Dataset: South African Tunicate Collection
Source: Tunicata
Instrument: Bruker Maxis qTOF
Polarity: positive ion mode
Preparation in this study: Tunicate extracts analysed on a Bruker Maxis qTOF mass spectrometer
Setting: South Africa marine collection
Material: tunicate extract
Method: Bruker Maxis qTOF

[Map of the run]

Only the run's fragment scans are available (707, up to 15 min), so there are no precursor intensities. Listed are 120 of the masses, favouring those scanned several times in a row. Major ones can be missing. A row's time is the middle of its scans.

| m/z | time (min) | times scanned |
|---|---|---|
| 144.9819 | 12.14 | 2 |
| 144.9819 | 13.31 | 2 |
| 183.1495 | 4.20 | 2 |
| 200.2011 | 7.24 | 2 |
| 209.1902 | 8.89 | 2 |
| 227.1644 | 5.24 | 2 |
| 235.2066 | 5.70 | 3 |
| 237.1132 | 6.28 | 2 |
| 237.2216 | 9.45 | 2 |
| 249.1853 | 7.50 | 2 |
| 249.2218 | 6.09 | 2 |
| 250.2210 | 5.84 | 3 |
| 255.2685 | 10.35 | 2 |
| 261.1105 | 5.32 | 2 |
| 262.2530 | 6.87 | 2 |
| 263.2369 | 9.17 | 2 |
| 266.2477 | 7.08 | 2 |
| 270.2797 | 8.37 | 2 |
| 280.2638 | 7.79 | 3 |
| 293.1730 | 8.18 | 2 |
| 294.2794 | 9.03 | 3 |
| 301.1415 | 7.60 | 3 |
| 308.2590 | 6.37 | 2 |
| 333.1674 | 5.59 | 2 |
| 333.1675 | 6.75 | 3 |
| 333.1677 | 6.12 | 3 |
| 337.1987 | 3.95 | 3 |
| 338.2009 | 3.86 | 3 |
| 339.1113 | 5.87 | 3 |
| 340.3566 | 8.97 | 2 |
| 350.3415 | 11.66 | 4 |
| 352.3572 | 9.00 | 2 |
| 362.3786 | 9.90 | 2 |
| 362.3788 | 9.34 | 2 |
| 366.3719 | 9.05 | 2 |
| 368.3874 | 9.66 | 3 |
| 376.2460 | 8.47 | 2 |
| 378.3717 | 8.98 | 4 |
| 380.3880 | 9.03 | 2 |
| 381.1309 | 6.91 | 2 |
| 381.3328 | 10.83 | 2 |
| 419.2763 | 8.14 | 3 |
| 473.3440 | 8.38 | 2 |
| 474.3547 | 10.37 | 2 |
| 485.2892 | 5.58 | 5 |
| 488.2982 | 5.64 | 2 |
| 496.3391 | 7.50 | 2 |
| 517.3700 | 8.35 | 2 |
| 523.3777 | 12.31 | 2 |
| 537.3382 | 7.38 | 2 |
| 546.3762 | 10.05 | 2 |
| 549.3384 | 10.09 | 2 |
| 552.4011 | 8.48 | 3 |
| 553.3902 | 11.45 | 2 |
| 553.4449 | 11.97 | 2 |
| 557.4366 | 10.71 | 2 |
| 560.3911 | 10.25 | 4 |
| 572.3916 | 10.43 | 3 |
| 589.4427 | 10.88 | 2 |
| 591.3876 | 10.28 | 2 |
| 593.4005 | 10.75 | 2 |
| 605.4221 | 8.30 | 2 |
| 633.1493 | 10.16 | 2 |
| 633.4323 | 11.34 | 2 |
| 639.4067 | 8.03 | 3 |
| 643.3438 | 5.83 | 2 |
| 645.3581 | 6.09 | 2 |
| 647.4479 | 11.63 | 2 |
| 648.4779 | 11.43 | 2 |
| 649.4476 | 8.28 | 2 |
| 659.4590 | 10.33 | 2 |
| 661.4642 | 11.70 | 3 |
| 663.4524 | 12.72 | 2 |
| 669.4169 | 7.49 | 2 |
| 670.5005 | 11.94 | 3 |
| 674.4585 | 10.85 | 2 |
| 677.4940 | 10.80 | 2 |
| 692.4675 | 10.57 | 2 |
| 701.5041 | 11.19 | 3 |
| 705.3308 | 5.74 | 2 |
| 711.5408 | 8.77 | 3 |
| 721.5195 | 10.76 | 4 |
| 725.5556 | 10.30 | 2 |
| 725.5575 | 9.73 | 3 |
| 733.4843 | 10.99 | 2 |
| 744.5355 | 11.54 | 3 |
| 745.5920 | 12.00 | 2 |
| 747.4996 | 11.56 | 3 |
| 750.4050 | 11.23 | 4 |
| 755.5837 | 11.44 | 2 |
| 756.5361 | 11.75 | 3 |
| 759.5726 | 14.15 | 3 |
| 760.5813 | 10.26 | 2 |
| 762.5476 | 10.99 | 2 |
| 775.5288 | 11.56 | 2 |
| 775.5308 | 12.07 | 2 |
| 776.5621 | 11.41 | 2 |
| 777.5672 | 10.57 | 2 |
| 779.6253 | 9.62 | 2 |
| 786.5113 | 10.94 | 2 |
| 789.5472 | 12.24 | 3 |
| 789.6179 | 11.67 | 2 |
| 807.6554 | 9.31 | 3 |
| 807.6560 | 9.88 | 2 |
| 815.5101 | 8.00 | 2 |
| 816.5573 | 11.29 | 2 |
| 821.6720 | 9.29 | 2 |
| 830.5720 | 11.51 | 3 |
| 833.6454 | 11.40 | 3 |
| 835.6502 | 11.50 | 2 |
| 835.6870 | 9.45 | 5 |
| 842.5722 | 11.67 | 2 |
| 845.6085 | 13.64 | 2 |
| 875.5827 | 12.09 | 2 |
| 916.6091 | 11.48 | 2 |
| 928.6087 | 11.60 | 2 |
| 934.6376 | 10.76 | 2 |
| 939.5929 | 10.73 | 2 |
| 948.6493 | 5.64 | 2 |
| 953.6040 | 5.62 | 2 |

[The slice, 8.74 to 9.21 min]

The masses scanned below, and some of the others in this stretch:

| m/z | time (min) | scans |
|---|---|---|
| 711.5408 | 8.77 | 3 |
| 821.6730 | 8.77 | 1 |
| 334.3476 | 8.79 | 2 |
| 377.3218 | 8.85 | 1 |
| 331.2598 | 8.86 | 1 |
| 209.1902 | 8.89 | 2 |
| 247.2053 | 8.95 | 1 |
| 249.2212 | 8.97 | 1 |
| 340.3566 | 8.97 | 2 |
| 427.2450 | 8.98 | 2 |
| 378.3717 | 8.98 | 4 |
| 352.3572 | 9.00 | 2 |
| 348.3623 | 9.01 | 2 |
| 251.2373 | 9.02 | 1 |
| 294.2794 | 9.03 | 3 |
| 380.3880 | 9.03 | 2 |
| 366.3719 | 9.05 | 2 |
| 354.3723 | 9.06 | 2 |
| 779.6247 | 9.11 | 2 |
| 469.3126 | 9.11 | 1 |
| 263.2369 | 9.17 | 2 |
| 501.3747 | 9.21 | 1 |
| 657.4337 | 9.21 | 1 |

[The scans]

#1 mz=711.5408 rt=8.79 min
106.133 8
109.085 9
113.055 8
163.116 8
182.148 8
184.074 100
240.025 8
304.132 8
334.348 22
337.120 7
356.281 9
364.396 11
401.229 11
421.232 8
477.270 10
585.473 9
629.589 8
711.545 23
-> A weak lead: SM 35:4;O2, C40H75N2O6P, [M+H]+.
Peak formulas, by exact mass: 184.074: C5H15NO4P+; 334.348: C23H44N+; 364.396: C25H50N+; 585.473: C33H66N2O4P+; 711.545: precursor

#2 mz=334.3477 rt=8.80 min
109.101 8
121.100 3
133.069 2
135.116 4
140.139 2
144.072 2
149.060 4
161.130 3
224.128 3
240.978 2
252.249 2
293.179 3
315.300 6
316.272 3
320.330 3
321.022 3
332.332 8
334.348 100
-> Best ion formula, uncertain: C23H44N+.

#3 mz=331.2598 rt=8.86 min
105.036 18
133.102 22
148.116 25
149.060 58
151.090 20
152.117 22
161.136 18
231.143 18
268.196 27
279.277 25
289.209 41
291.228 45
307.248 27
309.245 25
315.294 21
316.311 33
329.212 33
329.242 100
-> Unassigned.

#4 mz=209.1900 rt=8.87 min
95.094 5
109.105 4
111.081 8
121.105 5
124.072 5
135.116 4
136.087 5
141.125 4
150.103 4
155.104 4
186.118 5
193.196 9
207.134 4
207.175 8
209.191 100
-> Best ion formula, uncertain: C14H25O+.

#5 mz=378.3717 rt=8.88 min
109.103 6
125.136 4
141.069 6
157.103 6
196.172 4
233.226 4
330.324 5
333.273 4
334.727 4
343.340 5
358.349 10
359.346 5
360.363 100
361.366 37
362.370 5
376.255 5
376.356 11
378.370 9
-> Best ion formula, uncertain: C25H48NO+.
Peak formulas, by exact mass: 360.363: C25H46N+ loss of H2O; 378.370: precursor

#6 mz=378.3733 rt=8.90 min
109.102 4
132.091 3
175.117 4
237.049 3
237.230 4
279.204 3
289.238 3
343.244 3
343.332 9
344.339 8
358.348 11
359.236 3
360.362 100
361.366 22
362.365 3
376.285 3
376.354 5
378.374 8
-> Best ion formula, uncertain: C25H48NO+.
Peak formulas, by exact mass: 109.102: C8H13+; 360.362: C25H46N+ loss of H2O; 378.374: precursor

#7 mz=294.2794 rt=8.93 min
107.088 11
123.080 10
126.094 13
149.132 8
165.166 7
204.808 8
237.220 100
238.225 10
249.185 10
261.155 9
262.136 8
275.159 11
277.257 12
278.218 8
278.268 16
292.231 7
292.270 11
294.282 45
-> Best ion formula, uncertain: C19H36NO+.
Peak formulas, by exact mass: 123.080: C8H11O+; 149.132: C11H17+; 237.220: C16H29O+ loss of C3H7N; 294.282: precursor

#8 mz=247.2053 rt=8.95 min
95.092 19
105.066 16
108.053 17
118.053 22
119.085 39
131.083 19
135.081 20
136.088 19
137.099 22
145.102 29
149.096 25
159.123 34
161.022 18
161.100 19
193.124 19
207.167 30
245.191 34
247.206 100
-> The ion is C17H27O+.

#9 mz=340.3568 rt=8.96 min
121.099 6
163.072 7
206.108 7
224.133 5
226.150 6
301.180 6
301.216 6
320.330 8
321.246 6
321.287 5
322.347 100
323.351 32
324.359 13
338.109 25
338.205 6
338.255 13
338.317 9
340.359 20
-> Best ion formula, uncertain: C22H46NO+.
Peak formulas, by exact mass: 322.347: C22H44N+ loss of H2O; 340.359: precursor

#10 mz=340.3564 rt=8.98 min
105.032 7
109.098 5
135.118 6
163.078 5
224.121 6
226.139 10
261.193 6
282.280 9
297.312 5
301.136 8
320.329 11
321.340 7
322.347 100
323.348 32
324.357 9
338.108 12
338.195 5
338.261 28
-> Best ion formula, uncertain: C22H46NO+. A better scan would help confirm this.
Peak formulas, by exact mass: 135.118: C10H15+; 282.280: C18H36NO+ loss of C4H10; 322.347: C22H44N+ loss of H2O

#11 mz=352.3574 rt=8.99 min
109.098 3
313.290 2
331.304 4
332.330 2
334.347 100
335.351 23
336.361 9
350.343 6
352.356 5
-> Ion C23H46NO+, likely [M+H]+ of C23H45NO; structure open.
Peak formulas, by exact mass: 334.347: C23H44N+ loss of H2O; 352.356: precursor

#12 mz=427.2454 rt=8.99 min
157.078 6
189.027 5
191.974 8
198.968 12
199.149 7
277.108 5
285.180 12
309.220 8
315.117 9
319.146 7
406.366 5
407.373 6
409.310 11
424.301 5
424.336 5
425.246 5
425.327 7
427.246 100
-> Best ion formula, uncertain: C24H36NaO5+. A better scan would help confirm this.

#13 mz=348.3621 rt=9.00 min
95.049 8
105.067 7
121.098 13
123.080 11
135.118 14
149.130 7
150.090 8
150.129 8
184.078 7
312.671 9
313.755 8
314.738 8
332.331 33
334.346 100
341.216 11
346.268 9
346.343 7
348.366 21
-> The ion is C24H46N+. This ion alone may not settle the call.
Peak formulas, by exact mass: 135.118: C10H15+; 150.129: C10H16N+; 332.331: C23H42N+ loss of CH4; 334.346: C23H44N+ loss of CH2; 348.366: precursor

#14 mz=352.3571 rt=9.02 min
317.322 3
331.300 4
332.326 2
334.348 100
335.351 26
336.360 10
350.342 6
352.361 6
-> Precursor loses H2O to 334.348. Formula candidates: C23H46NO+ 0.90. The first would be C23H45NO as [M+H]+.

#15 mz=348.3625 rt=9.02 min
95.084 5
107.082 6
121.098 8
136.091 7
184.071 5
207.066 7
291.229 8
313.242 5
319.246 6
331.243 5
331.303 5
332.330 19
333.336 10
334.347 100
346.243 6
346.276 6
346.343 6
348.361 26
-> The ion is C24H46N+. This ion alone may not settle the call.
Peak formulas, by exact mass: 332.330: C23H42N+ loss of CH4; 334.347: C23H44N+ loss of CH2; 348.361: precursor

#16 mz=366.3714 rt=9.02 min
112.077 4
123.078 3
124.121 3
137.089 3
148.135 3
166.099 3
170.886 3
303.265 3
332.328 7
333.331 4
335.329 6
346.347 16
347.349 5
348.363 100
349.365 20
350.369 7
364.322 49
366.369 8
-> Ion C24H48NO+, likely [M+H]+ of C24H47NO; structure open.
Peak formulas, by exact mass: 335.329: C23H43O+ loss of CH5N; 348.363: C24H46N+ loss of H2O

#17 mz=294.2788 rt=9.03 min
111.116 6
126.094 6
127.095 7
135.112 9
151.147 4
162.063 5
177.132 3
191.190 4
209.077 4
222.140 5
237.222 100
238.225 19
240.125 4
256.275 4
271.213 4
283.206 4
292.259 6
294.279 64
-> Best ion formula, uncertain: C19H36NO+.
Peak formulas, by exact mass: 111.116: C8H15+; 237.222: C16H29O+ loss of C3H7N; 294.279: precursor

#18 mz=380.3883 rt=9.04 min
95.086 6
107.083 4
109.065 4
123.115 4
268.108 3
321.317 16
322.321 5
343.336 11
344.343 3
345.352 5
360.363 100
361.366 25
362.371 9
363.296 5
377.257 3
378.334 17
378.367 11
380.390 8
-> Best ion formula, uncertain: C25H50NO+.

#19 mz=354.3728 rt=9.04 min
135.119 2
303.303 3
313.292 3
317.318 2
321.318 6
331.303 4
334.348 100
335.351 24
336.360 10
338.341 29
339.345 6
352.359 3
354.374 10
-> Best ion formula, uncertain: C23H48NO+.

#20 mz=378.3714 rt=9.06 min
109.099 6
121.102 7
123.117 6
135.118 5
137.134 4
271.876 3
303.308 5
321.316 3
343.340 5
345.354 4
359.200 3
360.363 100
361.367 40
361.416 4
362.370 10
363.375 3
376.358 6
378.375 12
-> The ion is C25H48NO+.
Peak formulas, by exact mass: 121.102: C9H13+; 123.117: C9H15+; 135.118: C10H15+; 303.308: C22H39+ loss of C3H9NO; 360.363: C25H46N+ loss of H2O; 378.375: precursor

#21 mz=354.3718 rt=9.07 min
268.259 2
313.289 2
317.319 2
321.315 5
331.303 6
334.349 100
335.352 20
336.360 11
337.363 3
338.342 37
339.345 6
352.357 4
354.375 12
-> Best ion formula, uncertain: C23H48NO+.

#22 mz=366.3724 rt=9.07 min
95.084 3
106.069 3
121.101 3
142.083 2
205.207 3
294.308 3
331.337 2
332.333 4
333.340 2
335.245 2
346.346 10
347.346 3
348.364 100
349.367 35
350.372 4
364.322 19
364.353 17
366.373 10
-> Ion C24H48NO+, likely [M+H]+ of C24H47NO; structure open.
Peak formulas, by exact mass: 332.333: C23H42N+; 348.364: C24H46N+ loss of H2O; 366.373: precursor

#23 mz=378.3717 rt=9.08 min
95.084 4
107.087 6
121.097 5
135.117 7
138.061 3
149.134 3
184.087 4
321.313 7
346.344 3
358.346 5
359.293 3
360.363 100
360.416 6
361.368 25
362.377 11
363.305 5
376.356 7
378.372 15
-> Best ion formula, uncertain: C25H48NO+.
Peak formulas, by exact mass: 107.087: C8H11+; 135.117: C10H15+; 360.363: C25H46N+ loss of H2O; 378.372: precursor

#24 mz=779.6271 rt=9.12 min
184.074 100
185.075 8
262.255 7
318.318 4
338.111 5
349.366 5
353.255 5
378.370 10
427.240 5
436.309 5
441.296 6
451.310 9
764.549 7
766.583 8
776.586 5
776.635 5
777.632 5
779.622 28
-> Best ion formula, uncertain: C42H88N2O8P+.
Peak formulas, by exact mass: 184.074: C5H15NO4P+; 262.255: C18H32N+; 318.318: C22H40N+; 441.296: C21H46O7P+; 779.622: precursor

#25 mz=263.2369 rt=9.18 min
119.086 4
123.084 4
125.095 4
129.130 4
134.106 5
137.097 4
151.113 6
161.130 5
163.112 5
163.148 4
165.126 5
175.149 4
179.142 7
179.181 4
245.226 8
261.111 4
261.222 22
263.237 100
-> The ion is C18H31O+.

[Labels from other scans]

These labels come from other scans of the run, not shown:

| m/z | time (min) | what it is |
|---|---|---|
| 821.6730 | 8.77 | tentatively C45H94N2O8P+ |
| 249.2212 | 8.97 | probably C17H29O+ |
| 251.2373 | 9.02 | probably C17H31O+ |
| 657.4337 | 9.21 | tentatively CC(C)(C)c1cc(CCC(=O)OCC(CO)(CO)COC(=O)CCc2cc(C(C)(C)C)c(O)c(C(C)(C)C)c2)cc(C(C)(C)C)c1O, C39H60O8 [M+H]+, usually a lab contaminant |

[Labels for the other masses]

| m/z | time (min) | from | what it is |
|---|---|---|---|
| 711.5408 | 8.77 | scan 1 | tentatively SM 35:4;O2, C40H75N2O6P [M+H]+ |
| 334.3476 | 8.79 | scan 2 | tentatively C23H44N+ |
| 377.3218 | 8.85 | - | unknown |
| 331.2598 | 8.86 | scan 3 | unknown |
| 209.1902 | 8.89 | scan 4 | tentatively C14H25O+ |
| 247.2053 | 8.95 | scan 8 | probably C17H27O+ |
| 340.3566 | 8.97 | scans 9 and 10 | tentatively C22H46NO+ |
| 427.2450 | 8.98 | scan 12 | tentatively C24H36NaO5+ |
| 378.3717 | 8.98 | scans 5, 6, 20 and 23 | tentatively C25H48NO+ |
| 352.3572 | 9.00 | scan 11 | probably C23H45NO [M+H]+ |
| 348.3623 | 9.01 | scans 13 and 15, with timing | probably [M+H-H2O]+ of the molecule that gives 366.3719 (C24H47NO) |
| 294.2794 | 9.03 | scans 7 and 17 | tentatively C19H36NO+ |
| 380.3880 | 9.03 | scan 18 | tentatively C25H50NO+ |
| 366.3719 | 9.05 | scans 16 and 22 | probably C24H47NO [M+H]+ |
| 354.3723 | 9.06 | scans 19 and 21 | tentatively C23H48NO+ |
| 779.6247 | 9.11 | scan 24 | tentatively C42H88N2O8P+ |
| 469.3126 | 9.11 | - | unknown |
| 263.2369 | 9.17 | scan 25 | probably C18H31O+ |
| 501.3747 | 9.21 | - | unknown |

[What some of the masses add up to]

- At 9.05 min, 2 masses probably come from one molecule, C24H47NO: 366.3719 [M+H]+ and 348.3623 [M+H-H2O]+.